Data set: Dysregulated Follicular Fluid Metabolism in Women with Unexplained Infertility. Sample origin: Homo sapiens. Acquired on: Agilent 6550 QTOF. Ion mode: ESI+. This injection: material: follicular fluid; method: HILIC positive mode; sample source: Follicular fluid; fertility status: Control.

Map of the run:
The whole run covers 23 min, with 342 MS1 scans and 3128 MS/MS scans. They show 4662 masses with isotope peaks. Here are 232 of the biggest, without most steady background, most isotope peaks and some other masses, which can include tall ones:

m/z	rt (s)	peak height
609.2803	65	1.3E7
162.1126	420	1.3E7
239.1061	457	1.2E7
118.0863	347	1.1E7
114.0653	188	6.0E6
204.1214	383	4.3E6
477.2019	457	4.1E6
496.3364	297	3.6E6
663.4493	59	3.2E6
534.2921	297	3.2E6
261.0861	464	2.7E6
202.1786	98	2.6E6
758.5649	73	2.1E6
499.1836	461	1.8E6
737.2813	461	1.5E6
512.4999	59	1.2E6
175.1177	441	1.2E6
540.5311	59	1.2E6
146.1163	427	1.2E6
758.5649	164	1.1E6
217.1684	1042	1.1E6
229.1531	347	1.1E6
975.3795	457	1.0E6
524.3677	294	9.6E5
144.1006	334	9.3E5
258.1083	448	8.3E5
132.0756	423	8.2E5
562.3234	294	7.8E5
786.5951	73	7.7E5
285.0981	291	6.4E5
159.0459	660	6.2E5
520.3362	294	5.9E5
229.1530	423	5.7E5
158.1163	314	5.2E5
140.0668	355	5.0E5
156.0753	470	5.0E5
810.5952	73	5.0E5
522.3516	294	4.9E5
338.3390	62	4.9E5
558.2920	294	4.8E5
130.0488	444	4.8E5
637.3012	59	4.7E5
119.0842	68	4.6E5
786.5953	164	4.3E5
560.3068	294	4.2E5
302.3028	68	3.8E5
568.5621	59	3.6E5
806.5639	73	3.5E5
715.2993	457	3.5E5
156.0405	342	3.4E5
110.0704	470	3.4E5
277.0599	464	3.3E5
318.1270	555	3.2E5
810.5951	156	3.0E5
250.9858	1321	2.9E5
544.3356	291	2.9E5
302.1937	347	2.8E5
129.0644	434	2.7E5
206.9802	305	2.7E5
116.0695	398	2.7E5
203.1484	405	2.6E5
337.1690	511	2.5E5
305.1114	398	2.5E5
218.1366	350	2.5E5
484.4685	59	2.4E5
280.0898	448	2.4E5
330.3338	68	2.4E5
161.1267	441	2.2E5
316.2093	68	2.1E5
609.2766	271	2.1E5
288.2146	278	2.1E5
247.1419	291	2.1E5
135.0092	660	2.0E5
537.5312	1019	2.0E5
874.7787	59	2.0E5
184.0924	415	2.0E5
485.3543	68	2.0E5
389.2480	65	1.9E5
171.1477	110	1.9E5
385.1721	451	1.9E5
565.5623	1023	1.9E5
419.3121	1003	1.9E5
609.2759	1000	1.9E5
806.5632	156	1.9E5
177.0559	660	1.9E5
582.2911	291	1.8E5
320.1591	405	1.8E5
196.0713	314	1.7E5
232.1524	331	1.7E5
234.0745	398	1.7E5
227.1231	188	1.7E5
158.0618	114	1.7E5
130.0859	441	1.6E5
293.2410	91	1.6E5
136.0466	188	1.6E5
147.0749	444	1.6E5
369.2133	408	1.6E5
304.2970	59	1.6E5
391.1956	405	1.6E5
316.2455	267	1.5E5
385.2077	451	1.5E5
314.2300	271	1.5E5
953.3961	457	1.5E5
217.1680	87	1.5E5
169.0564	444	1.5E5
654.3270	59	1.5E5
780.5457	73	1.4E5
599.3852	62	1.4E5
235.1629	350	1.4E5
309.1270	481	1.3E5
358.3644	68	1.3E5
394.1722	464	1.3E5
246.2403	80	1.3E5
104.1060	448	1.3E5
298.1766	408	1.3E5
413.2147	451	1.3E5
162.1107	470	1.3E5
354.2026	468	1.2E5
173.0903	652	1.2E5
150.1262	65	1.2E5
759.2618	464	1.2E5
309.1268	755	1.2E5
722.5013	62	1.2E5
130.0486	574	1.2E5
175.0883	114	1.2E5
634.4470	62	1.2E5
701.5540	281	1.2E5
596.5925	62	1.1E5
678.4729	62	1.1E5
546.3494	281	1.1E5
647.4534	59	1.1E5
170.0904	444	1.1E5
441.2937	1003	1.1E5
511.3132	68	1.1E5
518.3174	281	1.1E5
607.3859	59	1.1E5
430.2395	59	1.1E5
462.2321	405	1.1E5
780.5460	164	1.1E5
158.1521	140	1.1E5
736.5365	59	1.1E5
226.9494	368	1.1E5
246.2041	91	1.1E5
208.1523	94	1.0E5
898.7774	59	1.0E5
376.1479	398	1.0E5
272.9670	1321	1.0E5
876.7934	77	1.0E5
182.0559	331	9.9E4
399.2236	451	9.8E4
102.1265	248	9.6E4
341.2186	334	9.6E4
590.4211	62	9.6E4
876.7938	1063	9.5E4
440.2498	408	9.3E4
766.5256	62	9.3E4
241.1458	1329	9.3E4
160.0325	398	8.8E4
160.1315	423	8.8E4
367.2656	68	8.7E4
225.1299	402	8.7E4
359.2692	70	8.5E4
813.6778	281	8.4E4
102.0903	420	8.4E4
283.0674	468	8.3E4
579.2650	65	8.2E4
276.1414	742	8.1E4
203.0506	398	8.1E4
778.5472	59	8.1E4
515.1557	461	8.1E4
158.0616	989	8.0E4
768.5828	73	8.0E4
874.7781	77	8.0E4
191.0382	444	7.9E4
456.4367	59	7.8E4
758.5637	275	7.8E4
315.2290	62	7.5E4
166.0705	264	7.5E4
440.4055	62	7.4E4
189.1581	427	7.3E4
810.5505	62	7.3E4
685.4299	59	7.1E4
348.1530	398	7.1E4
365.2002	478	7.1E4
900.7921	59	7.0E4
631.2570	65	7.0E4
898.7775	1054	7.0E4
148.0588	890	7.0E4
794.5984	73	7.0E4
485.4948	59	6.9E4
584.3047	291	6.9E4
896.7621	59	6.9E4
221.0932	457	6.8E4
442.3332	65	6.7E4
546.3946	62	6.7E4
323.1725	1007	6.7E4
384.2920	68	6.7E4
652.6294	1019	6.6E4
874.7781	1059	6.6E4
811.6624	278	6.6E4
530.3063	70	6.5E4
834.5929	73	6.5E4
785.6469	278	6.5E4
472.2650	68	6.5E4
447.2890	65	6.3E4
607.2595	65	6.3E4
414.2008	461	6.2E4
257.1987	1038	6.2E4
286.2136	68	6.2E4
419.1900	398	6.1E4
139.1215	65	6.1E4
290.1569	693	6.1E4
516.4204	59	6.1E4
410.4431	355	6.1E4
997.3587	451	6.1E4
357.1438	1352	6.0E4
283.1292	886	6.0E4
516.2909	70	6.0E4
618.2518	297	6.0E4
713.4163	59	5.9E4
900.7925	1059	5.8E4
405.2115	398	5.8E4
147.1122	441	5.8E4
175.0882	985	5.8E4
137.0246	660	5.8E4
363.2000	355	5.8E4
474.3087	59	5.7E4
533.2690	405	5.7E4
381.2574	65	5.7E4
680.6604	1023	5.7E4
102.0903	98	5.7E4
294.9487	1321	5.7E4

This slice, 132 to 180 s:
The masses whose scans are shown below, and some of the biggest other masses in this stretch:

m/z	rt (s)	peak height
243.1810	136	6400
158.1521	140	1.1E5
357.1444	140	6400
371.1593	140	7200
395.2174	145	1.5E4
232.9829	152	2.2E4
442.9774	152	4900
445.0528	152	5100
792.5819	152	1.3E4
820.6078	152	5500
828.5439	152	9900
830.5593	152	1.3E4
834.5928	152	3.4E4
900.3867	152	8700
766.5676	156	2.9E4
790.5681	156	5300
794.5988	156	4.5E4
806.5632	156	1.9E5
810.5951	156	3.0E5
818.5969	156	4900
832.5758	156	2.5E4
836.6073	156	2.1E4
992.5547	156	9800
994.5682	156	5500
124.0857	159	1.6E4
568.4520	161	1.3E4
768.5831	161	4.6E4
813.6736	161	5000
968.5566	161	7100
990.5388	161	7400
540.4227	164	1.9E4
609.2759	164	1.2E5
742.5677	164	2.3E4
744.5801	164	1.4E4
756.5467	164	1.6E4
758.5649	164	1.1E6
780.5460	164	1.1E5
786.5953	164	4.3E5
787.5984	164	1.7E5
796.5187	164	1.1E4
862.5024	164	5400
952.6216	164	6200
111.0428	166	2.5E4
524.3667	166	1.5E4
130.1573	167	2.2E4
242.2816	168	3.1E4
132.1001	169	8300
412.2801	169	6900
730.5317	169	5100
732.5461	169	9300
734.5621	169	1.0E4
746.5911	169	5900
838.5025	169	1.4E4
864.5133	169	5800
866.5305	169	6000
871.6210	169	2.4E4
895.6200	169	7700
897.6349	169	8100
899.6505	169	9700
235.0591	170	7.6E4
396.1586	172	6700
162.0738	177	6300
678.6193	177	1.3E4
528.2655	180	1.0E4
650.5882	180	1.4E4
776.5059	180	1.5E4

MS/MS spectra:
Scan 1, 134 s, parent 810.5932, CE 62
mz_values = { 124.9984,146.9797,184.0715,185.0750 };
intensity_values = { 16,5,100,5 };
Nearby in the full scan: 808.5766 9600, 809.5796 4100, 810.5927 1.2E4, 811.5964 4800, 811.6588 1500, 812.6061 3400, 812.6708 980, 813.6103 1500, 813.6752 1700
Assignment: Ion C46H85NO8P+, likely [M+H]+ of C46H84NO8P; structure open. Confidence 0.91.
Annotated peaks: 124.9984: C2H6O4P+; 184.0715: C5H15NO4P+

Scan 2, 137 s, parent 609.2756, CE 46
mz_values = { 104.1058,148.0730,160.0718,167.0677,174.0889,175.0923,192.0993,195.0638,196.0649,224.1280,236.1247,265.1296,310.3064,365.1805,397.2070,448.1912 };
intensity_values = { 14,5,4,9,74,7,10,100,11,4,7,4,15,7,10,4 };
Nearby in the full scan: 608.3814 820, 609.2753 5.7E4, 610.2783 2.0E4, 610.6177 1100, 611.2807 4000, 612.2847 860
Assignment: [M+H]+ of C33H40N2O9: Reserpine, COC(=O)C1C2CC3c4[nH]c5cc(OC)ccc5c4CCN3CC2CC(OC(=O)c2cc(OC)c(OC)c(OC)c2)C1OC, or an isomer much like it. Confidence 0.96.
Annotated peaks: 104.1058: C5H14NO+; 192.0993: C11H14NO2+; 195.0638: C10H11O4+; 397.2070: C23H29N2O4+; 448.1912: C23H30NO8+
Chance of each structure for C33H40N2O9 [M+H]+: 0.36 Reserpine, COC(=O)C1C2CC3c4[nH]c5cc(OC)ccc5c4CCN3CC2CC(OC(=O)c2cc(OC)c(OC)c(OC)c2)C1OC; 0.12 Methoserpidine, COC(=O)C1C2CC3c4[nH]c5ccc(OC)cc5c4CCN3CC2CC(OC(=O)c2cc(OC)c(OC)c(OC)c2)C1OC; 0.52 none of these

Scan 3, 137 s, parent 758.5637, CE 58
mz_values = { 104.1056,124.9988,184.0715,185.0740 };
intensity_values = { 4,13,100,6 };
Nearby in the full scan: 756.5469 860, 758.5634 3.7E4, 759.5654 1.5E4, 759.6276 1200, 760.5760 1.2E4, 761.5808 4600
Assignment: [M+H]+ of PC 34:2, C42H80NO8P. Confidence 0.97.
Annotated peaks: 104.1056: C5H14NO+; 124.9988: C2H6O4P+; 184.0715: C5H15NO4P+

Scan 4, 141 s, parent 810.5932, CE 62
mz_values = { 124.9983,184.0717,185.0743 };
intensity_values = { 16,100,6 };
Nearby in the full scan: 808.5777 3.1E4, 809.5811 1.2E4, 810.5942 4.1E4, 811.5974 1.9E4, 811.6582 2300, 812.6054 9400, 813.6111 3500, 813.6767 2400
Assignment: Ion C46H85NO8P+, likely [M+H]+ of C46H84NO8P; structure open. Confidence 0.91.
Annotated peaks: 124.9983: C2H6O4P+; 184.0717: C5H15NO4P+

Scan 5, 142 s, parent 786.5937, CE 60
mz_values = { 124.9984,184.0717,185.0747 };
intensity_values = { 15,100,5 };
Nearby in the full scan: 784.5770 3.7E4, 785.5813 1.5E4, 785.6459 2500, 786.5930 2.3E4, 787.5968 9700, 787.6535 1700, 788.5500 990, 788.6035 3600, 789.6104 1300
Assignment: [M+H]+ of PC 36:2, C44H84NO8P (rule-based lipid annotation).
Annotated peaks: 124.9984: C2H6O4P+; 184.0717: C5H15NO4P+

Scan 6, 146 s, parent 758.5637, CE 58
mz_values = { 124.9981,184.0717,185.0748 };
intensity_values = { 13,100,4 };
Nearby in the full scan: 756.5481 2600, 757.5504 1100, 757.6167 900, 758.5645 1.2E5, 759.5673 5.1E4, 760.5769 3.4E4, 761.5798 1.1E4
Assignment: Fragments are those of a phosphatidylcholine. Mass fits PC 34:2, C42H80NO8P, as [M+H]+.
Annotated peaks: 124.9981: C2H6O4P+; 184.0717: C5H15NO4P+

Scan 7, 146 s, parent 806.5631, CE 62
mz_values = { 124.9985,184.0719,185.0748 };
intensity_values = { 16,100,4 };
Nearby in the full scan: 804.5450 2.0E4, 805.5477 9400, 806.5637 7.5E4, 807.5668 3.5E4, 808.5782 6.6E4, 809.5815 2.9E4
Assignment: Ion C46H81NO8P+, likely [M+H]+ of C46H80NO8P; structure open. Confidence 0.94. Class: Glycerophospholipids.
Annotated peaks: 124.9985: C2H6O4P+; 184.0719: C5H15NO4P+

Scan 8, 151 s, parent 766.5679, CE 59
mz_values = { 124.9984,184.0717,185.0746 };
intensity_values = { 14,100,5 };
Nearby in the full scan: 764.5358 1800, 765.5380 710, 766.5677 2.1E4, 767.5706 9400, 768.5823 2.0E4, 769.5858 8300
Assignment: [M+H]+ of PC O-36:5, C44H80NO7P (rule-based lipid annotation). Sum composition; the individual chains are not resolved.
Annotated peaks: 124.9984: C2H6O4P+; 184.0717: C5H15NO4P+

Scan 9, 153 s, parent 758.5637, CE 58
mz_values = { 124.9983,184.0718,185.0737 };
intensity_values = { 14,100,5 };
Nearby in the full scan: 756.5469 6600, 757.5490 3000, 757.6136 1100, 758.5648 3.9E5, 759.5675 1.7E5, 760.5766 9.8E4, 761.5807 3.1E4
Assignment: [M+H]+ of PC 34:2, C42H80NO8P (rule-based lipid annotation).
Annotated peaks: 124.9983: C2H6O4P+; 184.0718: C5H15NO4P+

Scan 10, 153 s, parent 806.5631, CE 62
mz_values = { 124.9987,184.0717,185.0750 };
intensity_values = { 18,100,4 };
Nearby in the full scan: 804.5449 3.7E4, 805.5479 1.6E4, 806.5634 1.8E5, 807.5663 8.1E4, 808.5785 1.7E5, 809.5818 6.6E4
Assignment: Ion C46H81NO8P+, likely [M+H]+ of C46H80NO8P; structure open. Confidence 0.94.
Annotated peaks: 124.9987: C2H6O4P+; 184.0717: C5H15NO4P+

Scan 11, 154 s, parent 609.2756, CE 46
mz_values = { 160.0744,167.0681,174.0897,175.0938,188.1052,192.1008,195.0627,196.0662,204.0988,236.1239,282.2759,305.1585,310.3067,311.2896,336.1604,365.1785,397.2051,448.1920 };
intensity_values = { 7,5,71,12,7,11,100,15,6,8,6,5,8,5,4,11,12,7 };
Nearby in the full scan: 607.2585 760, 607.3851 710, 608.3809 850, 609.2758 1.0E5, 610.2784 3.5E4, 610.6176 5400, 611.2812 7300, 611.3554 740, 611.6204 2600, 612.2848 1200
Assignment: Formula C33H40N2O9, ion [M+H]+. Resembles Reserpine (C1C2C(CC(OC(=O)c3cc(OC)c(OC)c(OC)c3)C(OC)C2C(=O)OC)CN2CCc3c([nH]c4cc(OC)ccc34)C12) but not peak for peak; possibly an isomer.
Annotated peaks: 160.0744: C10H10NO+; 167.0681: C9H11O3+; 174.0897: C11H12NO+; 188.1052: C12H14NO+; 192.1008: C11H14NO2+; 195.0627: C10H11O4+; 448.1920: C23H30NO8+

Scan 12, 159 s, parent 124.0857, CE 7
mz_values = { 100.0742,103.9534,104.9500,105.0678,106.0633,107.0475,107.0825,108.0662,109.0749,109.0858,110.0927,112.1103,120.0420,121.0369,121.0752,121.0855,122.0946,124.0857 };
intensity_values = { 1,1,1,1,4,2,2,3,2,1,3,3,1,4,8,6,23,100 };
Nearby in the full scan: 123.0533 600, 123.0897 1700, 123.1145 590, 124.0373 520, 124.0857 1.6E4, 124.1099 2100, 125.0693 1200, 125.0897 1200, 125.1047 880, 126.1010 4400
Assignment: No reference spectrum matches. Formula: undetermined. Fragments with one fitting formula: 109.0749 C6H9N2+.

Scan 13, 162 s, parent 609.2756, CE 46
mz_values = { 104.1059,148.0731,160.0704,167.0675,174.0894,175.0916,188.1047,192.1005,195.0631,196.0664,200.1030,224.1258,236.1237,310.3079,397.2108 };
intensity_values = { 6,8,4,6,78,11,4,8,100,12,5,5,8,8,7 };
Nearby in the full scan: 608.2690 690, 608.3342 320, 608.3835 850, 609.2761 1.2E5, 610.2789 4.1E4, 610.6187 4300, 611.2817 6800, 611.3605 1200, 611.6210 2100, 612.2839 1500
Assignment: Level 3: C33H40N2O9 | [M+H]+ | Reserpine or isomer | COC(=O)C1C2CC3c4[nH]c5cc(OC)ccc5c4CCN3CC2CC(OC(=O)c2cc(OC)c(OC)c(OC)c2)C1OC.
Annotated peaks: 174.0894: C11H12NO+; 188.1047: C12H14NO+; 192.1005: C11H14NO2+; 195.0631: C10H11O4+; 224.1258: C12H18NO3+

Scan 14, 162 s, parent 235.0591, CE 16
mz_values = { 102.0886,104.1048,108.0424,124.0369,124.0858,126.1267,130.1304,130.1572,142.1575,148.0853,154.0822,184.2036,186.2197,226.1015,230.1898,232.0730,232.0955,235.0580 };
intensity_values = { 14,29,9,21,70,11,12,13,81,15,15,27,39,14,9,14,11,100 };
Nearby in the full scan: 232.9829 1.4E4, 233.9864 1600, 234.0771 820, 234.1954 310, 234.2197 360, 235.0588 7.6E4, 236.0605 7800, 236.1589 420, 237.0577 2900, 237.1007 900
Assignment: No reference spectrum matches. Formula: undetermined.

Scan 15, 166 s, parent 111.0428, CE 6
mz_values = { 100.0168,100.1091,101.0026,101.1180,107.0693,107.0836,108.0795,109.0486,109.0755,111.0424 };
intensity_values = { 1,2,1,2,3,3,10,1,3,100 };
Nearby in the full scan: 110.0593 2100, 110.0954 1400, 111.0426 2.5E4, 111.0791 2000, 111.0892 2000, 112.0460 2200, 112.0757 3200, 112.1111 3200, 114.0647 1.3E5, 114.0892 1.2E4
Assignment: Tentative composition C6H7O2+. May be an in-source fragment.

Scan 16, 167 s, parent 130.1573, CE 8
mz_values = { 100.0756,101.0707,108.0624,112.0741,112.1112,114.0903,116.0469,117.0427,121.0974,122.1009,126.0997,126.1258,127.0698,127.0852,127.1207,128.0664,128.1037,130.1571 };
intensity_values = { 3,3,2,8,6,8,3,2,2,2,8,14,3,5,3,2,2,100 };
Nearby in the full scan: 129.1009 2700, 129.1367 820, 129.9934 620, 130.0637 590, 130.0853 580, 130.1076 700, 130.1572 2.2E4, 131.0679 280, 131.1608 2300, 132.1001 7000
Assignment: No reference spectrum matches. Formula: undetermined.

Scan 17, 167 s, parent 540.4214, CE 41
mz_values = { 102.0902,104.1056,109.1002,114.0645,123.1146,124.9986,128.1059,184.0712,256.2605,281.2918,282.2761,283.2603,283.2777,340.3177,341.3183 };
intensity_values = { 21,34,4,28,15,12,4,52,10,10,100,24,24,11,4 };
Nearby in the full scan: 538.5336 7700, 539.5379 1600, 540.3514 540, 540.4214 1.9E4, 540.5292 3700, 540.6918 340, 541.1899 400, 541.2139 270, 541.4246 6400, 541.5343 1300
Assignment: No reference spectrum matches. Formula: undetermined. Fragments with one fitting formula: 114.0645 C4H8N3O+, 104.1056 C5H14NO+. Often a marker: 104.1056 (choline); isomers are possible.

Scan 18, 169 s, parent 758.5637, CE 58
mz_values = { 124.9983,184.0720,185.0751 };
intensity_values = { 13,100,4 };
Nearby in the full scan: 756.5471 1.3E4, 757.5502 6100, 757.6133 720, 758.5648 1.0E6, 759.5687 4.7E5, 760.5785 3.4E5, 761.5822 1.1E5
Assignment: PC 34:2, C42H80NO8P, [M+H]+; phosphatidylcholine by its class-specific fragments.
Annotated peaks: 124.9983: C2H6O4P+; 184.0720: C5H15NO4P+

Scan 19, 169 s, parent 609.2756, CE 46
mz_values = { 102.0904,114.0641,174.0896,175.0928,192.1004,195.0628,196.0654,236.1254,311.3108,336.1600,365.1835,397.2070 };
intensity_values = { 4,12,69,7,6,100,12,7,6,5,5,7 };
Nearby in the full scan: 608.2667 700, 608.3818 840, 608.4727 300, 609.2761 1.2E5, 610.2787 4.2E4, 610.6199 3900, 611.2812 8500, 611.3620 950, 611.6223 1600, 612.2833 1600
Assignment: Level 3: C33H40N2O9 | [M+H]+ | Reserpine or isomer | COC(=O)C1C2CC3c4[nH]c5cc(OC)ccc5c4CCN3CC2CC(OC(=O)c2cc(OC)c(OC)c(OC)c2)C1OC.
Annotated peaks: 174.0896: C11H12NO+; 192.1004: C11H14NO2+; 195.0628: C10H11O4+; 236.1254: C13H18NO3+; 365.1835: C22H25N2O3+

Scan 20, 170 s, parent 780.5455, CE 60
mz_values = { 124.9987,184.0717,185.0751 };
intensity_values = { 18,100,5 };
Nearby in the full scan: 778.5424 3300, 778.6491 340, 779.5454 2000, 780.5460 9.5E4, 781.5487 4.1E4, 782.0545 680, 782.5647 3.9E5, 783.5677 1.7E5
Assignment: This mass peaks at the same time as that of scan 3, and together they fit one molecule, C42H80NO8P, as [M+H]+ there and [M+Na]+ here. So this ion is probably C42H80NNaO8P+.

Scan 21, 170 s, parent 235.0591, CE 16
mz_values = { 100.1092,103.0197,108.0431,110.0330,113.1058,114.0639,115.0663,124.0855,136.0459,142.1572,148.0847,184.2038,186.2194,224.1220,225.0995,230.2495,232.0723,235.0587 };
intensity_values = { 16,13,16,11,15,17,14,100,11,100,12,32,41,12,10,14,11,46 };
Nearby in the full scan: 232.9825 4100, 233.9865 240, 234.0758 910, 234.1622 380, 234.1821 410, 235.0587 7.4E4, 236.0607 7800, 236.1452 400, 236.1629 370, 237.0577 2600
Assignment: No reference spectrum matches. Formula: undetermined. Fragments with one fitting formula: 124.0855 C6H10N3+.

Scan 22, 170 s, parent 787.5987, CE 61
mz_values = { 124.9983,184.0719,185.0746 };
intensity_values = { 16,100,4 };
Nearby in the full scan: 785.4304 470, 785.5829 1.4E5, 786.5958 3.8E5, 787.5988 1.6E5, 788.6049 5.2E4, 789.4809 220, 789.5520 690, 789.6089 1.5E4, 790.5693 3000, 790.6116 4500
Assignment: Composition C44H85NO8P+; not identified further. What was isolated is the M+1 isotope of that ion. Confidence 0.96.

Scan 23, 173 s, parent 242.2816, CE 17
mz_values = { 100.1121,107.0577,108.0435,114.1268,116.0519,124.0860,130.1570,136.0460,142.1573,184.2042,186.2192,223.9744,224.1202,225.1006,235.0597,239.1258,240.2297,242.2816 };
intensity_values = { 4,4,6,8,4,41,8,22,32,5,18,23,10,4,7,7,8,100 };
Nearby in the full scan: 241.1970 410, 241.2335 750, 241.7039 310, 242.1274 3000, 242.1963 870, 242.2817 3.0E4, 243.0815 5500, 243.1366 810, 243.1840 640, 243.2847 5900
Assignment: Tentative composition C16H36N+.

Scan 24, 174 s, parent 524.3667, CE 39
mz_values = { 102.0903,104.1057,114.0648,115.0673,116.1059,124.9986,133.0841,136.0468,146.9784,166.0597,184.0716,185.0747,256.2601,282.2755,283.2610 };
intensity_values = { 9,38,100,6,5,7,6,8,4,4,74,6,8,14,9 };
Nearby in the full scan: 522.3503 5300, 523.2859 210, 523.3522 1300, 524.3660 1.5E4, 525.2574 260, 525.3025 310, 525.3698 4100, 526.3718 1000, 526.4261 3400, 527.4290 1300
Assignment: Composition C26H55NO7P+; not identified further. Confidence 0.97. Class: Glycerophospholipids.
Annotated peaks: 102.0903: C5H12NO+; 104.1057: C5H14NO+; 116.1059: C6H14NO+; 124.9986: C2H6O4P+; 184.0716: C5H15NO4P+; 256.2601: C16H34NO+; 282.2755: C18H36NO+; 283.2610: C18H35O2+

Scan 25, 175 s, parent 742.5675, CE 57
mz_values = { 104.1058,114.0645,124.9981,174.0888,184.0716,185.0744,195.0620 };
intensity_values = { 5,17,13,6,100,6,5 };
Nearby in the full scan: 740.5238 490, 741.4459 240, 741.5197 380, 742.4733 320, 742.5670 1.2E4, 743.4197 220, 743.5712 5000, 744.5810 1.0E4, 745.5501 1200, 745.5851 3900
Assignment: Ion C42H81NO7P+, likely [M+H]+ of C42H80NO7P; structure open. Confidence 0.93.
Annotated peaks: 104.1058: C5H14NO+; 124.9981: C2H6O4P+; 184.0716: C5H15NO4P+

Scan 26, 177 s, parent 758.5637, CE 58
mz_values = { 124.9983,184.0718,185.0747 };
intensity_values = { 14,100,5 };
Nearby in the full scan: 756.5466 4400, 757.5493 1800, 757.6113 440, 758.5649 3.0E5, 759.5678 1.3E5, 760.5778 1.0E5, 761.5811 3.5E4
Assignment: PC 34:2, C42H80NO8P, [M+H]+; phosphatidylcholine by its class-specific fragments.
Annotated peaks: 124.9983: C2H6O4P+; 184.0718: C5H15NO4P+

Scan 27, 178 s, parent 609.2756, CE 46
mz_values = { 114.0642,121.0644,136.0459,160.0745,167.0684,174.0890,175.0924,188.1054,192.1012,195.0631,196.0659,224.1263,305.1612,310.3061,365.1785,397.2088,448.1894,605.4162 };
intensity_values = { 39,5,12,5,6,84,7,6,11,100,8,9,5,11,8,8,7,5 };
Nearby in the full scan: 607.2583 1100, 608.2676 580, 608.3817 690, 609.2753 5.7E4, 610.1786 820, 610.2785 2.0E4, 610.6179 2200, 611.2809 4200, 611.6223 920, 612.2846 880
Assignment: [M+H]+ of C33H40N2O9: Reserpine, COC(=O)C1C2CC3c4[nH]c5cc(OC)ccc5c4CCN3CC2CC(OC(=O)c2cc(OC)c(OC)c(OC)c2)C1OC, or an isomer much like it. Confidence 0.93.
Annotated peaks: 121.0644: C8H9O+; 160.0745: C10H10NO+; 167.0684: C9H11O3+; 174.0890: C11H12NO+; 188.1054: C12H14NO+; 192.1012: C11H14NO2+; 195.0631: C10H11O4+; 224.1263: C12H18NO3+; 305.1612: C20H21N2O+; 365.1785: C16H29O9+; 397.2088: C23H29N2O4+; 448.1894: C30H26NO3+
Chance of each structure for C33H40N2O9 [M+H]+: 0.35 Reserpine, COC(=O)C1C2CC3c4[nH]c5cc(OC)ccc5c4CCN3CC2CC(OC(=O)c2cc(OC)c(OC)c(OC)c2)C1OC; 0.12 Methoserpidine, COC(=O)C1C2CC3c4[nH]c5ccc(OC)cc5c4CCN3CC2CC(OC(=O)c2cc(OC)c(OC)c(OC)c2)C1OC; 0.53 none of these

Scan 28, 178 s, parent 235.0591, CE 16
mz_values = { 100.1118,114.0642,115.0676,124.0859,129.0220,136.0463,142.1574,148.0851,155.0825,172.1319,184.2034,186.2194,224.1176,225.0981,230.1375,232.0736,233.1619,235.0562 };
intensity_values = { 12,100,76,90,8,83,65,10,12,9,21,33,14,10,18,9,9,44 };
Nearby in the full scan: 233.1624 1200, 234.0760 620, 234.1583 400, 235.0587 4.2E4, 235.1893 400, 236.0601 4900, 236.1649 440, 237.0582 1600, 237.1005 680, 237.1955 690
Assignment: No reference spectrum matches. Formula: undetermined.

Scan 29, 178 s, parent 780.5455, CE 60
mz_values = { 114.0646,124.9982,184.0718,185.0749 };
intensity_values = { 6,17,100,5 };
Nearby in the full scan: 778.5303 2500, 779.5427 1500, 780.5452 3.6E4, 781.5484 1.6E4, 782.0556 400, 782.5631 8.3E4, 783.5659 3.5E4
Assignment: This mass peaks at the same time as that of scan 3, and the two masses fit one molecule, C42H80NO8P, as [M+H]+ there and [M+Na]+ here. So this ion is probably C42H80NNaO8P+.

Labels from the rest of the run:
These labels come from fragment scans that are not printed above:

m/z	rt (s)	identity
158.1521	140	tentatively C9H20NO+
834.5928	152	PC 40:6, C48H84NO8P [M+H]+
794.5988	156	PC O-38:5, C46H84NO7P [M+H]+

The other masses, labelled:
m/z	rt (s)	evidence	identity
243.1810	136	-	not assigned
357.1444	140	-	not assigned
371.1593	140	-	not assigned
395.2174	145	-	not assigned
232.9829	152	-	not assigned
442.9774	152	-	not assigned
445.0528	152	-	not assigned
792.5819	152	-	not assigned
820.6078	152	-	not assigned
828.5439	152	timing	probably [M+Na]+ of the molecule that gives 806.5632 (C46H80NO8P)
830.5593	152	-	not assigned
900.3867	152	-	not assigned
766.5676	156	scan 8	PC O-36:5, C44H80NO7P [M+H]+
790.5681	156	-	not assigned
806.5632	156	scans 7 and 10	probably C46H80NO8P [M+H]+
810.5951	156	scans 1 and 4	probably C46H84NO8P [M+H]+
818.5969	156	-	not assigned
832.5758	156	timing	probably [M+Na]+ of the molecule that gives 810.5951 (C46H84NO8P)
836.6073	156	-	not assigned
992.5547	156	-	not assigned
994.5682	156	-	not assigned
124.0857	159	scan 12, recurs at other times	not assigned (perhaps background, or a peak's tail)
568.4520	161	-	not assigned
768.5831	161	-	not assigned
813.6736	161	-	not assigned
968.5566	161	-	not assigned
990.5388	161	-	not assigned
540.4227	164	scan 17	not assigned
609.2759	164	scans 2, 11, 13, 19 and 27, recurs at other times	Reserpine or an isomer, C33H40N2O9 [M+H]+, often an added standard (perhaps background, or a peak's tail)
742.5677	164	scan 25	probably C42H80NO7P [M+H]+
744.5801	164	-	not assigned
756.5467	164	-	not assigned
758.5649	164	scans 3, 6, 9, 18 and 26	PC 34:2, C42H80NO8P [M+H]+
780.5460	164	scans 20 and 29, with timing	probably [M+Na]+ of the molecule that gives 758.5649 (PC 34:2)
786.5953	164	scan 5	PC 36:2, C44H84NO8P [M+H]+
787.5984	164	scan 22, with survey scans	probably an isotope peak of 786.5953
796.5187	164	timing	probably [M+K]+ of the molecule that gives 758.5649 (PC 34:2)
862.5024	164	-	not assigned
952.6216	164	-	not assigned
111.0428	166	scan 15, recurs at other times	tentatively C6H7O2+ (perhaps background, or a peak's tail)
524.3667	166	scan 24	C26H55NO7P+
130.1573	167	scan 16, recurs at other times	not assigned (perhaps background, or a peak's tail)
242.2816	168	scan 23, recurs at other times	tentatively C16H36N+ (perhaps background, or a peak's tail)
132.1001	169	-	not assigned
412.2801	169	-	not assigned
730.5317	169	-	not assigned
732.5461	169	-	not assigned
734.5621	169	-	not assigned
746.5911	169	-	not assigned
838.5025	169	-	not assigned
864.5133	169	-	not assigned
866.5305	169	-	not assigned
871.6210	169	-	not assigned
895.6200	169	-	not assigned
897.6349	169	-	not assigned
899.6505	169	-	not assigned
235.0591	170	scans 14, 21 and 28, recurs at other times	not assigned (perhaps background, or a peak's tail)
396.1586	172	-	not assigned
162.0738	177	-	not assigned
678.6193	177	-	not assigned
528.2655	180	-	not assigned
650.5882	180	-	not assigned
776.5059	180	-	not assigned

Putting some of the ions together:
- At 156 s, 2 masses probably come from one molecule, C46H84NO8P: 810.5951 [M+H]+ and 832.5758 [M+Na]+.
- At 156 s, 2 masses probably come from one molecule, C46H80NO8P: 806.5632 [M+H]+ and 828.5439 [M+Na]+.
- At 164 s, 3 masses probably come from one molecule, PC 34:2 (C42H80NO8P): 758.5649 [M+H]+, 780.5460 [M+Na]+ and 796.5187 [M+K]+.